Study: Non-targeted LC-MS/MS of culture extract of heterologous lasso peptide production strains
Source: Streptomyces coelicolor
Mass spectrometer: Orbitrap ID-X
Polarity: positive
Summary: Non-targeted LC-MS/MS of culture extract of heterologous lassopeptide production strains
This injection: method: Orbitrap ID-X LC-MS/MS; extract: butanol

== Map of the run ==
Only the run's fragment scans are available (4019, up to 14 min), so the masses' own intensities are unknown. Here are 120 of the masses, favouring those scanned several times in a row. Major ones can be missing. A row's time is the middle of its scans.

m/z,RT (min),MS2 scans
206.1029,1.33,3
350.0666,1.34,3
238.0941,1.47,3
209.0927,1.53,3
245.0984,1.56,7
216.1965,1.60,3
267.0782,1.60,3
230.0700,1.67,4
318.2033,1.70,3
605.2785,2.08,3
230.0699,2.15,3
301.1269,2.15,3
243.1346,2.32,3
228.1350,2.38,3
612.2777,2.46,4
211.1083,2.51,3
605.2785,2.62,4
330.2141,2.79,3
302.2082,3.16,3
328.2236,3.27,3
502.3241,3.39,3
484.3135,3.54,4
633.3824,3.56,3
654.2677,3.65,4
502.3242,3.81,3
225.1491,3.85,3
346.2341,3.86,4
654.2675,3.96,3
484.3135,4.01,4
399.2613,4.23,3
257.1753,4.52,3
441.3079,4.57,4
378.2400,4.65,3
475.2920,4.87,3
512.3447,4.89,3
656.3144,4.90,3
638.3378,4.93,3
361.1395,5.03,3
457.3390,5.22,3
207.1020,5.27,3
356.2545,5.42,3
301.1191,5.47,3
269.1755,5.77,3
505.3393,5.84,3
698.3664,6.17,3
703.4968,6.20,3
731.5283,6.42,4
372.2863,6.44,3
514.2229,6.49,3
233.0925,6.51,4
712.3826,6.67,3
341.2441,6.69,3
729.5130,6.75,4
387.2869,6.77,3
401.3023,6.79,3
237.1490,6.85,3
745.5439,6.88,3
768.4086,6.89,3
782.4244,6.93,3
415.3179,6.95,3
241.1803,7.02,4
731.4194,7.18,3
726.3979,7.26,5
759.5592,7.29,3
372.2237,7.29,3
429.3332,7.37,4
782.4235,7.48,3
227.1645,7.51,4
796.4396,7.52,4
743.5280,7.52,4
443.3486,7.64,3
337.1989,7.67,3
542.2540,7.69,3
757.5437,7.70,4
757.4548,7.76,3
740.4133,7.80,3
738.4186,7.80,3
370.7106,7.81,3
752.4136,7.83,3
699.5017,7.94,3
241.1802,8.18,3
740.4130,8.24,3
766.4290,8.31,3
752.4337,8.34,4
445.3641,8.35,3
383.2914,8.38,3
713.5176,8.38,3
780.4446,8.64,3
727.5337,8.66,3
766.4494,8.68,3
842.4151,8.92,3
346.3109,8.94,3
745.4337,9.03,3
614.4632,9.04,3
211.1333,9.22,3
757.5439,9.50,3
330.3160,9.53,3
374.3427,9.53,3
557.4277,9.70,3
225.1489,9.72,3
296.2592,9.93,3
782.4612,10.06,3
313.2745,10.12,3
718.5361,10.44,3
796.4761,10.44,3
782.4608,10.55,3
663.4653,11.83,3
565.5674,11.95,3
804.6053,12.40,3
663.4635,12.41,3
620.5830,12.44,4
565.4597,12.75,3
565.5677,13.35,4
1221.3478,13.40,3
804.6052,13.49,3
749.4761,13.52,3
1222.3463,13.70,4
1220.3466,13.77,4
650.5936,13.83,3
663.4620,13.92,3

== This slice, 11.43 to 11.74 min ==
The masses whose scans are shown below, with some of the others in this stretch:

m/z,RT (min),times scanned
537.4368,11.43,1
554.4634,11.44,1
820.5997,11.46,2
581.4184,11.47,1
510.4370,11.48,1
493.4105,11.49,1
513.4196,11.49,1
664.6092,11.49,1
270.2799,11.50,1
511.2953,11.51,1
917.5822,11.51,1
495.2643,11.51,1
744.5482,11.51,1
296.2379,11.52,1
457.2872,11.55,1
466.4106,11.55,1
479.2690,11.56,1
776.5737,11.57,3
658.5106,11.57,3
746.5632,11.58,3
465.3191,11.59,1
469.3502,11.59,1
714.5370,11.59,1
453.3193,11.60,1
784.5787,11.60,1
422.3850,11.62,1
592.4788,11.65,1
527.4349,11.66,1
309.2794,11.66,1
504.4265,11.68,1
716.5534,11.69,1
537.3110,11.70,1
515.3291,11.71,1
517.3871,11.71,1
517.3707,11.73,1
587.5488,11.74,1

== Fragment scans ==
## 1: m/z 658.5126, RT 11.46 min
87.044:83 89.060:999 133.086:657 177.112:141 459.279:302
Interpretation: Fragments: 133.086 C6H13O3+, 89.060 C4H9O2+. Ion C33H72NO11+, likely [M+NH4]+ of C33H68O11; structure open. Estimated probability 0.78. Class: Organooxygen compounds.
Possible structures for C33H68O11 [M+NH4]+ (probability): C13-Alcohol-10-ethoxylate, CCCCCCCCCCCCCOCCOCCOCCOCCOCCOCCOCCOCCOCCOCCO: 0.23; CCCCCCCCCCCC(C)OCCOCCOCCOCCOCCOCCOCCOCCOCCOCCO: 0.20; CC(C)CCCCCCCCCCOCCOCCOCCOCCOCCOCCOCCOCCOCCOCCO: 0.05; none of these: 0.52

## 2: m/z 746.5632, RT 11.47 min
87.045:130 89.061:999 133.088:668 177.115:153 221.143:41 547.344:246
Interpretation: Ion formula probably C37H80NO13+.

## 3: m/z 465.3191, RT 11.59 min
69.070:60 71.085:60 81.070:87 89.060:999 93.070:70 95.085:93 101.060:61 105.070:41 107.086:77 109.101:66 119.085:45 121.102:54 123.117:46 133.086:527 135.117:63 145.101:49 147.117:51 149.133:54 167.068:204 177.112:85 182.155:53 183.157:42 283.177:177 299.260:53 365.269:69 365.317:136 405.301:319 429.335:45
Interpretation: Low-mass fragments fit 133.086 C6H13O3+, 107.086 C8H11+, 95.085 C7H11+, 89.060 C4H9O2+, 81.070 C6H9+.

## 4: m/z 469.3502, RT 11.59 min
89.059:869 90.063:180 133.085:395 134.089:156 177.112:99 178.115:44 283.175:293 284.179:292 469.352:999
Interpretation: Ion formula probably C25H50NaO6+. Estimated probability 0.53.

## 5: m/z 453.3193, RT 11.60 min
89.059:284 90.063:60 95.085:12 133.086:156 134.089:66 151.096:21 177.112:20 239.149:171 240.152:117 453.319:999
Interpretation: Fragment formulas: 239.149 C10H23O6+, 95.085 C7H11+. Ion formula probably C24H46NaO6+. Estimated probability 0.86.
Possible structures for C24H46O6 [M+Na]+ (probability): Sorbitan stearate, CCCCCCCCCCCCCCCCCC(=O)OCC(O)C1OCC(O)C1O: 0.17; Diglyceryl monooleate, CCCCCCCCC=CCCCCCCCC(=O)OCC(O)COCC(O)CO: 0.04; 2-(hydroxymethyl)-6-[(Z)-octadec-9-enoxy]oxane-3,4,5-triol, CCCCCCCCC=CCCCCCCCCOC1OC(CO)C(O)C(O)C1O: 0.03; none of these: 0.76

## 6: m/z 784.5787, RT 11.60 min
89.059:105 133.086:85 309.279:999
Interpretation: Assigned product ions: 309.279 C20H37O2+, 133.086 C6H13O3+, 89.059 C4H9O2+. Ion C40H82NO13+, likely [M+NH4]+ of C40H78O13; structure open. Estimated probability 0.96.
Possible structures for C40H78O13 [M+NH4]+ (probability): CCCCCCCCC=CCCCCCCCC(=O)OCCOCCOCCOCCOCCOCCOCCOCCOCCOCCOCCO (in silico): 0.20; none of these: 0.80

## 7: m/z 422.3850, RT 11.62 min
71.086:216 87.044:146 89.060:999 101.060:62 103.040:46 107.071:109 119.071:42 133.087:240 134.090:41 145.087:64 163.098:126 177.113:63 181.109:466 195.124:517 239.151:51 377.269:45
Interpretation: Fragments: 145.087 C7H13O3+, 107.071 C4H11O3+, 87.044 C4H7O2+, 71.086 C5H11+. Ion formula probably C23H52NO5+. Estimated probability 0.69.

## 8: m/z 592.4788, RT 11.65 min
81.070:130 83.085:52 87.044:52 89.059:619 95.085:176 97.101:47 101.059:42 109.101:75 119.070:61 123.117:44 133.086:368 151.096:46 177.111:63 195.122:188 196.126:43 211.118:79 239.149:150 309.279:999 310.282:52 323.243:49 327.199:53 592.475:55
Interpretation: Fragment formulas: 309.279 C20H37O2+, 239.149 C10H23O6+, 195.122 C8H19O5+, 95.085 C7H11+. Ion formula probably C32H66NO8+. Estimated probability 0.60.

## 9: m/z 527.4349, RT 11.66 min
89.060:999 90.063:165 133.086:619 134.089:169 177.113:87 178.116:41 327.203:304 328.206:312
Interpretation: Ion C27H60NO8+, likely [M+NH4]+ of C27H56O8; structure open. Estimated probability 0.88. Class: Organooxygen compounds. The selected precursor is its M+1 isotope peak.

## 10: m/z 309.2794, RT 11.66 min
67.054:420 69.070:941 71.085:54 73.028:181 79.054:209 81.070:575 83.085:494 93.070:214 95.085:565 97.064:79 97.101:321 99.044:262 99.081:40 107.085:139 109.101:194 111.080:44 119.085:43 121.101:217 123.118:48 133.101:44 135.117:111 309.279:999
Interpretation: The ion is C20H37O2+. Estimated probability 1.00. Class: Fatty Acyls.

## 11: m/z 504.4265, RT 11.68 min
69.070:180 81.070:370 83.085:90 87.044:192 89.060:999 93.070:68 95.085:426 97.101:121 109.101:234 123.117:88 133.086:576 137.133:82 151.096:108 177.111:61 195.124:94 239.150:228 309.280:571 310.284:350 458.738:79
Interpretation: Assigned ions: 95.085 C7H11+, 81.070 C6H9+. Ion C28H58NO6+, likely [M+NH4]+ of C28H54O6; structure open. Estimated probability 0.96.
Possible structures for C28H54O6 [M+NH4]+ (probability): CCCCCC=CCC=CCCCCCCCCOCCOCCOCCOCCOCCO (in silico): 0.17; none of these: 0.83

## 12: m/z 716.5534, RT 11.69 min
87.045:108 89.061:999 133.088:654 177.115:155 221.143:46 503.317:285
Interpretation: Ion formula probably C36H78NO12+. A better scan would help confirm this.

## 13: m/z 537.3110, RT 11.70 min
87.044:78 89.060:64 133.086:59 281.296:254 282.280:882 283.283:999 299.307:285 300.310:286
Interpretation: Ion formula probably C31H47NaO4P+. Another ion of the same compound would help confirm this. Some main peaks are unassigned, so the spectrum may be mixed.

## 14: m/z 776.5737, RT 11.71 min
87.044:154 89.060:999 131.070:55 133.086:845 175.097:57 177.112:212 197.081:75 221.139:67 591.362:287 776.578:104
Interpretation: Fragments: 591.362 C26H55O14+, 133.086 C6H13O3+, 89.060 C4H9O2+. Ion formula probably C38H82NO14+. Estimated probability 0.50. Class: Organooxygen compounds.
Possible structures for C38H78O14 [M+NH4]+ (probability): CCCCCCCCCCCCOCCOCCOCCOCCOCCOCCOCCOCCOCCOCCOCCOCCOCCO: 0.42; none of these: 0.58

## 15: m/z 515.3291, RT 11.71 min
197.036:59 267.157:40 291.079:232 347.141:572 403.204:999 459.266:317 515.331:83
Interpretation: Precursor loses C4H8 to 459.266. Assigned product ions: 459.266 C27H40O4P+, 403.204 C23H32O4P+, 347.141 C19H24O4P+, 291.079 C15H16O4P+, 197.036 C9H10O3P+. Ion C31H48O4P+, likely [M+H]+ of C31H47O4P; structure open. Estimated probability 0.84.

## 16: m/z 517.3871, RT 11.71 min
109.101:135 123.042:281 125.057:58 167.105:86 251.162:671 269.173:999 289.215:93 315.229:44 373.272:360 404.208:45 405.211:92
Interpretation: Low-mass fragments fit 109.101 C8H13+. Tentative formulas, best first: C30H54NaO5+, score 0.08.

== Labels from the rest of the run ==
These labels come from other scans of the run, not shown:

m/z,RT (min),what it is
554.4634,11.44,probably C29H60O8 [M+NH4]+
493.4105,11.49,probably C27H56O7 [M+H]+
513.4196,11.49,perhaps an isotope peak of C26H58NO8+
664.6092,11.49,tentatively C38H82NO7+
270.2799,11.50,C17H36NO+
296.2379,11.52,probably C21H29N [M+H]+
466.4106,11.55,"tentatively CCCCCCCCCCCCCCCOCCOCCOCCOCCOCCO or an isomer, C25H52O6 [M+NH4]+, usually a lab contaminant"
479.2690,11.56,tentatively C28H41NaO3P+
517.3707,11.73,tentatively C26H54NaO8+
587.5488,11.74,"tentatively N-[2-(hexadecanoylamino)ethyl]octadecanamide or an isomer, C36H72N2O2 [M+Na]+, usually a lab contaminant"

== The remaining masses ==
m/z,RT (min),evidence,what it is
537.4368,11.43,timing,probably [M+H]+ of the molecule that gives 554.4634 (C29H60O8)
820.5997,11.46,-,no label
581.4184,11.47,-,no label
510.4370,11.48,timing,probably [M+NH4]+ of the molecule that gives 493.4105 (C27H56O7)
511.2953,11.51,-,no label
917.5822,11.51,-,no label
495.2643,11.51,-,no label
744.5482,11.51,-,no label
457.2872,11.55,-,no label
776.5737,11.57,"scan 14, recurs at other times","tentatively C38H82NO14+ (perhaps background, or a peak's tail)"
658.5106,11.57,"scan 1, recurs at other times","probably C33H68O11 [M+NH4]+ (perhaps background, or a peak's tail)"
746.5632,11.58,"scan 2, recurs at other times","tentatively C37H80NO13+ (perhaps background, or a peak's tail)"
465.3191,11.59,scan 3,no label
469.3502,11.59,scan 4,tentatively C25H50NaO6+
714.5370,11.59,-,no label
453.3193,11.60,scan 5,tentatively C24H46NaO6+
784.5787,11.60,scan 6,probably C40H78O13 [M+NH4]+
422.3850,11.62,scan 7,tentatively C23H52NO5+
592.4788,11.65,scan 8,tentatively C32H66NO8+
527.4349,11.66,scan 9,perhaps an isotope peak of C27H60NO8+
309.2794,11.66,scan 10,C20H37O2+
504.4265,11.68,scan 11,probably C28H54O6 [M+NH4]+
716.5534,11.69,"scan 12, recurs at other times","tentatively C36H78NO12+ (perhaps background, or a peak's tail)"
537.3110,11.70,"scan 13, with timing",probably [M+Na]+ of the molecule that gives 515.3291 (C31H47O4P)
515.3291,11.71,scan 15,probably C31H47O4P [M+H]+
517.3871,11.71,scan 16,no label

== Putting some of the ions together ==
- At 11.44 min, 2 masses probably come from one molecule, C29H60O8: 554.4634 [M+NH4]+ and 537.4368 [M+H]+.
- At 11.49 min, 2 masses probably come from one molecule, C27H56O7: 493.4105 [M+H]+ and 510.4370 [M+NH4]+.
- At 11.71 min, 2 masses probably come from one molecule, C31H47O4P: 515.3291 [M+H]+ and 537.3110 [M+Na]+.